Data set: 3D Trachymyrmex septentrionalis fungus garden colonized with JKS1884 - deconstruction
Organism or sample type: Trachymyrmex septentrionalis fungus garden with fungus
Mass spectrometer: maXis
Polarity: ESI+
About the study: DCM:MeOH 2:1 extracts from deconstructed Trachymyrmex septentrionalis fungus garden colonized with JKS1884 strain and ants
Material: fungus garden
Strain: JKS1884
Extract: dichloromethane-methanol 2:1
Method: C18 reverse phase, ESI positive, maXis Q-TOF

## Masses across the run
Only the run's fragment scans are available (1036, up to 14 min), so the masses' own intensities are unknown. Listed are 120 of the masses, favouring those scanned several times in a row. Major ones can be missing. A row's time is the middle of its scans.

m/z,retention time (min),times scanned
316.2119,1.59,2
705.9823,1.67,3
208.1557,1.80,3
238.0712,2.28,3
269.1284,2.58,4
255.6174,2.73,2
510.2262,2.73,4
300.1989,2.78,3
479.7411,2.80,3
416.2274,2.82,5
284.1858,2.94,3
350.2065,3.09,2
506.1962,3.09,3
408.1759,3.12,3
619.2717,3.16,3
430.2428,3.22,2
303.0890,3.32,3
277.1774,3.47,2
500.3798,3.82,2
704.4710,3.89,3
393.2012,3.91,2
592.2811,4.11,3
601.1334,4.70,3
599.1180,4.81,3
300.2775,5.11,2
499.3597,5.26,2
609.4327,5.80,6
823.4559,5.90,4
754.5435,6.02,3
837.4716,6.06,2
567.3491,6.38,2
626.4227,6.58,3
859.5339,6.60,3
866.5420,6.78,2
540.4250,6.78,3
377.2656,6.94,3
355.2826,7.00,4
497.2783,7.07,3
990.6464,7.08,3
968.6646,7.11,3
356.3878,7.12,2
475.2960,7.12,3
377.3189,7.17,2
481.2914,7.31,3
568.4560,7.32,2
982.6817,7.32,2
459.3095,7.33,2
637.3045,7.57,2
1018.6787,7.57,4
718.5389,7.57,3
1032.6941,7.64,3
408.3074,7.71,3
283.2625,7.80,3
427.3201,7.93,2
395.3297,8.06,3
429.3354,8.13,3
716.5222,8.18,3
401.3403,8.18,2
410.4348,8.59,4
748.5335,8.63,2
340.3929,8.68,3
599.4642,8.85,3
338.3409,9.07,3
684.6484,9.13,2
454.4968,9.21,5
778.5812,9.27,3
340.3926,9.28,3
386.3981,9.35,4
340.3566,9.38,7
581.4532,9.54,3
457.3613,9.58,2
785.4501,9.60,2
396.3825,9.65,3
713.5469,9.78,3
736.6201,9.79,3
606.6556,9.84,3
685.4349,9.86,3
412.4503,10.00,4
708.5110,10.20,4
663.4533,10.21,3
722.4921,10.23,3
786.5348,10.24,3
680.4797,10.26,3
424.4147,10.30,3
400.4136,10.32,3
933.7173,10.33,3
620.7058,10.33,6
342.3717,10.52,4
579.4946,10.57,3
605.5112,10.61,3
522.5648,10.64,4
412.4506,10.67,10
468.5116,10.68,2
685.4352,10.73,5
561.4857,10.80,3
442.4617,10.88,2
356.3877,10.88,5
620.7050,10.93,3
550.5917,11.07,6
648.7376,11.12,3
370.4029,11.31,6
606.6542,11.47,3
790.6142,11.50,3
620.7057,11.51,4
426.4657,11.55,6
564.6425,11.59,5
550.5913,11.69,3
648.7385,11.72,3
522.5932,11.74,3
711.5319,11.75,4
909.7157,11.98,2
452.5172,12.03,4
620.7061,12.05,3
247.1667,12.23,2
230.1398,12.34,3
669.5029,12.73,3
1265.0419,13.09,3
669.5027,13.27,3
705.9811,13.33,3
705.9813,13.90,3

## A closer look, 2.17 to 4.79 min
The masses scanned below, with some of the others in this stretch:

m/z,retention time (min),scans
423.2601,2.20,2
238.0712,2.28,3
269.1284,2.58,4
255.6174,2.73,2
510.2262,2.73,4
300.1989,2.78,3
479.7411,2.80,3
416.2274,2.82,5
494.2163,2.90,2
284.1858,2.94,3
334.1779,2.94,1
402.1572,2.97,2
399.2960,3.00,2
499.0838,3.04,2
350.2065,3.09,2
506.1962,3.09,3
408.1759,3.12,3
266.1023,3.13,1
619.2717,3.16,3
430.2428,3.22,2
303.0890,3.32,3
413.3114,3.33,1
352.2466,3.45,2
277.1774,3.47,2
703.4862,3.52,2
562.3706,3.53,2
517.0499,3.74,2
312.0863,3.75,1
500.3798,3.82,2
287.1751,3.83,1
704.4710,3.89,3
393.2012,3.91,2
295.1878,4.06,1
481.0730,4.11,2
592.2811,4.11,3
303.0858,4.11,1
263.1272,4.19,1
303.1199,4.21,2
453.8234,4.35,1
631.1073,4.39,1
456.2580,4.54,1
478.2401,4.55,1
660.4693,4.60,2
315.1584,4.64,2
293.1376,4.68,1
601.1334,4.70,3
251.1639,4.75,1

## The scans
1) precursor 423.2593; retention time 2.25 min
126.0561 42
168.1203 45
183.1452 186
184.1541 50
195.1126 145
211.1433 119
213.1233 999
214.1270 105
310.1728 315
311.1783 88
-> C21H35N4O5+; most likely C21H34N4O5 as [M+H]+. No structure assigned. This scan alone may not settle the call.
Chance of each structure for C21H34N4O5 [M+H]+:
CC(C)CC(N)C(=O)N1CCCC1C(=O)N1CCCC1C(=O)N1CCCC1C(=O)O (in silico): 11%
CCC(C)C(N)C(=O)N1CCCC1C(=O)N1CCCC1C(=O)N1CCCC1C(=O)O (in silico): 8%
something else: 81%
Peak assignments:
126.0561 C6H8NO2+
195.1126 C10H15N2O2+
211.1433 C11H19N2O2+
213.1233 C10H17N2O3+

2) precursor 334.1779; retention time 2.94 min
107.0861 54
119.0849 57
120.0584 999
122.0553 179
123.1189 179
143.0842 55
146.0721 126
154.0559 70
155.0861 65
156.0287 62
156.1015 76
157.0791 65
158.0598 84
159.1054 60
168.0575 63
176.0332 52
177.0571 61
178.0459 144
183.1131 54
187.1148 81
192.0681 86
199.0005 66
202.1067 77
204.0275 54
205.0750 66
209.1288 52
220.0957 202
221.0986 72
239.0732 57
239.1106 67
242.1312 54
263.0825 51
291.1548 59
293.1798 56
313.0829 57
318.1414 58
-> By mass alone: 155.0861 C12H11+, 119.0849 C9H11+, 107.0861 C8H11+. Formula: undetermined. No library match.

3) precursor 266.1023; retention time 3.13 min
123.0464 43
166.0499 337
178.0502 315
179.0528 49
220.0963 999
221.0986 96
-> C13H16NO5+; most likely C13H15NO5 as [M+H]+. No structure assigned.
Chance of each structure for C13H15NO5 [M+H]+:
CC(C)C(C(=O)O)N1Cc2c(O)cc(O)cc2C1=O (in silico): 13%
Meyeroguilline A, O=C(O)CCCCN1Cc2c(O)cc(O)cc2C1=O: 5%
CCCC(C(=O)O)N1Cc2c(O)cc(O)cc2C1=O (in silico): 4%
something else: 78%
Peak assignments:
166.0499 C8H8NO3+ loss of C5H8O2
178.0502 C9H8NO3+ loss of C4H8O2
220.0963 C12H14NO3+ loss of CH2O2

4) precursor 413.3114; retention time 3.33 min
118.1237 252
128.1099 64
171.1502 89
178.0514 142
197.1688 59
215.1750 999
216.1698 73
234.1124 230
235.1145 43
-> C21H41N4O4+; most likely C21H40N4O4 as [M+H]+. No structure assigned.
Peak assignments:
118.1237 C6H16NO+
171.1502 C9H19N2O+
215.1750 C11H23N2O2+ loss of C10H18N2O2
216.1698 C10H22N3O2+ loss of C11H19NO2

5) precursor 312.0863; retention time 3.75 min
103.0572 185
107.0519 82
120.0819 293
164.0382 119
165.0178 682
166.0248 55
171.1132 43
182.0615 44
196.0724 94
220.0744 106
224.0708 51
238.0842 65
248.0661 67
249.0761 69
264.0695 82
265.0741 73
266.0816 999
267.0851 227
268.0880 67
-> C17H14NO5+; most likely C17H13NO5 as [M+H]+. No structure assigned.
Peak assignments:
165.0178 C8H5O4+ loss of C9H9NO
224.0708 C14H10NO2+ loss of C3H4O3
266.0816 C16H12NO3+ loss of CH2O2

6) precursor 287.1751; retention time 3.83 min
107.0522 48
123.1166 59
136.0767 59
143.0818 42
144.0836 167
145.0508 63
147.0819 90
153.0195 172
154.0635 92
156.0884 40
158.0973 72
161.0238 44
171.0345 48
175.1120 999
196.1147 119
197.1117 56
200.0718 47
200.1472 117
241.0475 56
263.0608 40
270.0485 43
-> C17H23N2O2+; most likely C17H22N2O2 as [M+H]+. No structure assigned.
Peak assignments:
123.1166 C9H15+ loss of C8H8N2O2
136.0767 C8H10NO+ loss of C9H13NO
143.0818 C6H11N2O2+ loss of C11H12
158.0973 C11H12N+ loss of C6H11NO2
175.1120 C12H15O+ loss of C5H8N2O
200.0718 C12H10NO2+ loss of C5H13N

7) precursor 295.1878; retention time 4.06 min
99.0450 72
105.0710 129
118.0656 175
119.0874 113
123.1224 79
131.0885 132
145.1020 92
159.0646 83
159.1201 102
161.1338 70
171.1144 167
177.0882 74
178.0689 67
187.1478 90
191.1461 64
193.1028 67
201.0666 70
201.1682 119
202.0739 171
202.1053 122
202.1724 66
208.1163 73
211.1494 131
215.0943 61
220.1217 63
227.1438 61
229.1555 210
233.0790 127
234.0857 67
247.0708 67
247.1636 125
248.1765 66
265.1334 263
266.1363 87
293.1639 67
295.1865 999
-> By mass alone: 99.0450 C5H7O2+. Formula: undetermined. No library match.

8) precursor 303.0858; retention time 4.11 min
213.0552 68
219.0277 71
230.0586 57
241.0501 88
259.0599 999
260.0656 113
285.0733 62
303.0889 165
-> C16H15O6+; most likely C16H14O6 as [M+H]+. No structure assigned.
Peak assignments:
213.0552 C13H9O3+ loss of C3H6O3
241.0501 C14H9O4+ loss of C2H6O2
259.0599 C14H11O5+ loss of C2H4O
303.0889 precursor

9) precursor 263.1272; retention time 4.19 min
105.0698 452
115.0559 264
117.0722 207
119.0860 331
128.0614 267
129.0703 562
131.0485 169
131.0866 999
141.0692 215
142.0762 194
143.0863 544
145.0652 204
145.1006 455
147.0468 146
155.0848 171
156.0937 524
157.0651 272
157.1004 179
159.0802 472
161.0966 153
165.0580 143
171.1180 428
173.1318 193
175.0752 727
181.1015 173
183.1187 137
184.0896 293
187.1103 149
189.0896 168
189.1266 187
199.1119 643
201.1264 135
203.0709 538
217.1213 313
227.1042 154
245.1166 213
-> Composition C15H19O4+; not identified further.
Peak assignments:
105.0698 C8H9+ loss of C7H10O4
119.0860 C9H11+ loss of C6H8O4
128.0614 C10H8+•
129.0703 C10H9+ loss of C5H10O4
131.0485 C9H7O+ loss of C6H12O3
131.0866 C10H11+ loss of C5H8O4
141.0692 C11H9+ loss of C4H10O4
143.0863 C11H11+ loss of C4H8O4
145.0652 C10H9O+ loss of C5H10O3
145.1006 C11H13+ loss of C4H6O4
155.0848 C12H11+ loss of C3H8O4
156.0937 C12H12+•
157.0651 C11H9O+ loss of C4H10O3
159.0802 C11H11O+ loss of C4H8O3
161.0966 C11H13O+ loss of C4H6O3
171.1180 C13H15+ loss of C2H4O4
175.0752 C11H11O2+ loss of C4H8O2
181.1015 C14H13+
184.0896 C13H12O+•
199.1119 C14H15O+ loss of CH2O2 + H2O
203.0709 C12H11O3+ loss of C3H8O
245.1166 C15H17O3+ loss of H2O

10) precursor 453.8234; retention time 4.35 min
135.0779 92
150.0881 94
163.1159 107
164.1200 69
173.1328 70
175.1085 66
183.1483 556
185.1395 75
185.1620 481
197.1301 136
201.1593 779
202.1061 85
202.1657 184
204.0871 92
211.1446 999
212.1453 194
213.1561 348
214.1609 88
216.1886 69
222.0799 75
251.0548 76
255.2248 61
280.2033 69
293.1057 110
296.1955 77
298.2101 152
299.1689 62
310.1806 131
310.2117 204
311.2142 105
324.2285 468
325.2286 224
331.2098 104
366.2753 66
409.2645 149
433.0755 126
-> By mass alone: 173.1328 C13H17+. Formula: undetermined. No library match.

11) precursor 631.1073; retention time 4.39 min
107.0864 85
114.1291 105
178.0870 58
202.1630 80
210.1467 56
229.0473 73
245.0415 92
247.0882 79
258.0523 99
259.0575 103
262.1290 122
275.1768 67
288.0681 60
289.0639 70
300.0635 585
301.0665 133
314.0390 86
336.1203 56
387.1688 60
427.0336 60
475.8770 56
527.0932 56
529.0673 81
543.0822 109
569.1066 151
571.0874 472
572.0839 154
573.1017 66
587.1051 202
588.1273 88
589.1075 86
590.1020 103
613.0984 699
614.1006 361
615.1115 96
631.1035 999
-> Formula C22H25F3N2O14S ([M+H]+), rings plus double bonds: 10. No structure assigned.
Peak assignments:
210.1467 C10H19F3N+
258.0523 C15H7F3N+
571.0874 C20H22F3N2O12S+ loss of C2H4O2
572.0839 C21H23F3O13S+•
573.1017 C20H24F3N2O12S+ loss of C2H2O2
589.1075 C21H26F3NO13S+•
590.1020 C20H25F3N2O13S+•
613.0984 C22H24F3N2O13S+ loss of H2O
614.1006 C22H25F3N2O13S+•
631.1035 precursor

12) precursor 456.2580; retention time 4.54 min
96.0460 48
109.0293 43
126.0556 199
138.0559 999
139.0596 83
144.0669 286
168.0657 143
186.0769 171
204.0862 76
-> Composition C23H38NO8+; not identified further.
Peak assignments:
109.0293 C6H5O2+
126.0556 C6H8NO2+
138.0559 C7H8NO2+
168.0657 C8H10NO3+
186.0769 C8H12NO4+
204.0862 C8H14NO5+

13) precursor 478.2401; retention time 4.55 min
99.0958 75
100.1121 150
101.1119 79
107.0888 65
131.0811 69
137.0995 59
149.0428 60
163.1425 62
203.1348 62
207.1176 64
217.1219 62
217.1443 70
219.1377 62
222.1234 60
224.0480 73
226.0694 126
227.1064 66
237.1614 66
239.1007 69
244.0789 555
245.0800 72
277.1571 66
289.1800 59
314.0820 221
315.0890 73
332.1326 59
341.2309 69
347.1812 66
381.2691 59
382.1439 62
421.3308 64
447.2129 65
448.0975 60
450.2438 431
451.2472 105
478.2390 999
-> Best ion formula, uncertain: C23H37NNaO8+.

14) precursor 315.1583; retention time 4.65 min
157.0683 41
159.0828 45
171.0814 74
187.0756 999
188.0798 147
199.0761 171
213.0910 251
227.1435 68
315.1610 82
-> Composition C19H23O4+; not identified further.
Peak assignments:
171.0814 C12H11O+ loss of C7H12O3
187.0756 C12H11O2+ loss of C7H12O2
199.0761 C13H11O2+ loss of C6H12O2
213.0910 C14H13O2+ loss of C5H10O2
227.1435 C16H19O+ loss of C3H4O3
315.1610 precursor

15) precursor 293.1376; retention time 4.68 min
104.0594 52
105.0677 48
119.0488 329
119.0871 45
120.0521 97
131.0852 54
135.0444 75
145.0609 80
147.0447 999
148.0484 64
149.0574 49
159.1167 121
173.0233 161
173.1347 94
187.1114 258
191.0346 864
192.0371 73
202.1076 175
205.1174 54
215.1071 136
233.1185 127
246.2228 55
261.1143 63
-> C16H21O5+; most likely C16H20O5 as [M+H]+. No structure assigned.
Peak assignments:
119.0488 C8H7O+ loss of C8H14O4
131.0852 C10H11+ loss of C6H10O5
135.0444 C8H7O2+ loss of C8H14O3
147.0447 C9H7O2+ loss of C7H14O3
159.1167 C12H15+ loss of C4H6O5
187.1114 C13H15O+ loss of C3H6O4
191.0346 C10H7O4+ loss of C6H14O
215.1071 C14H15O2+ loss of C2H6O3
233.1185 C14H17O3+ loss of C2H4O2

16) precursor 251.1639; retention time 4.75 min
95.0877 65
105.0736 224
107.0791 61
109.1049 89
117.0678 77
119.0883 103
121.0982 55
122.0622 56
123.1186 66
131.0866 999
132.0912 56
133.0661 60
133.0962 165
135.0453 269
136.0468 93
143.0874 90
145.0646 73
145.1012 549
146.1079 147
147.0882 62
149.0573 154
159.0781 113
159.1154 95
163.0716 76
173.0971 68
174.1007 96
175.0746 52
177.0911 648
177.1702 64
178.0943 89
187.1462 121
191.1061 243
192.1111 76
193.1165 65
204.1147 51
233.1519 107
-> C15H23O3+; most likely C15H22O3 as [M+H]+. No structure assigned.
Peak assignments:
131.0866 C10H11+ loss of C5H12O3
145.1012 C11H13+ loss of C4H10O3
173.0971 C12H13O+
177.0911 C11H13O2+ loss of C4H10O
191.1061 C12H15O2+ loss of C3H8O

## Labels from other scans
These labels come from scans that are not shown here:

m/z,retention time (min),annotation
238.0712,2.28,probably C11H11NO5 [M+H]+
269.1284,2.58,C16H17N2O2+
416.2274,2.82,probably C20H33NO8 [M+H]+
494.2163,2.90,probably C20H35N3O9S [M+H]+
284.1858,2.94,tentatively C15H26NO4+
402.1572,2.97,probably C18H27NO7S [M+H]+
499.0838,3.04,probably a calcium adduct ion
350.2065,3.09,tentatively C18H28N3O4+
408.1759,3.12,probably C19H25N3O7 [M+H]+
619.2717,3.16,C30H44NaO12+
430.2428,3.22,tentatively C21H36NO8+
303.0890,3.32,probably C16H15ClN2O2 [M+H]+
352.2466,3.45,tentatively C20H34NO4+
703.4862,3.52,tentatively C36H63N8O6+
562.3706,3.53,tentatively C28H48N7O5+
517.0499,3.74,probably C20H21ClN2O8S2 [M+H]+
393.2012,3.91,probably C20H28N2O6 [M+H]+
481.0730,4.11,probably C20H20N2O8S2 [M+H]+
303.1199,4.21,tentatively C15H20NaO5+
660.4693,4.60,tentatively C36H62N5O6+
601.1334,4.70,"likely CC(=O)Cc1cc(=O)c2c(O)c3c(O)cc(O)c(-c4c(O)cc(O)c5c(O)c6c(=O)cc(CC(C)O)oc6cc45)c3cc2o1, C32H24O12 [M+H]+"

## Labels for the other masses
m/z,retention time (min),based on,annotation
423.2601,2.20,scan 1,probably C21H34N4O5 [M+H]+
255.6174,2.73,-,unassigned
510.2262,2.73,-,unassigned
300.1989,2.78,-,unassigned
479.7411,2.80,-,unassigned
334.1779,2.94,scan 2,unassigned
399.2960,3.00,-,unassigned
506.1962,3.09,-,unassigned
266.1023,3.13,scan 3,probably C13H15NO5 [M+H]+
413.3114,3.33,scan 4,probably C21H40N4O4 [M+H]+
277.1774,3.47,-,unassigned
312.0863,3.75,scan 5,probably C17H13NO5 [M+H]+
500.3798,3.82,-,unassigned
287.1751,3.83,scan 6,probably C17H22N2O2 [M+H]+
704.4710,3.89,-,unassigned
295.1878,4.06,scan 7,unassigned
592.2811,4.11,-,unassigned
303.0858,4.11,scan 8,probably C16H14O6 [M+H]+
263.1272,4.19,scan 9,C15H19O4+
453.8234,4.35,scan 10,unassigned
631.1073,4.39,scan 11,probably C22H25F3N2O14S [M+H]+
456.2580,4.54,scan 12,C23H38NO8+
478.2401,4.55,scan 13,tentatively C23H37NNaO8+
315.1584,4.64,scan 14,C19H23O4+
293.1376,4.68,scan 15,probably C16H20O5 [M+H]+
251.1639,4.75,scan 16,probably C15H22O3 [M+H]+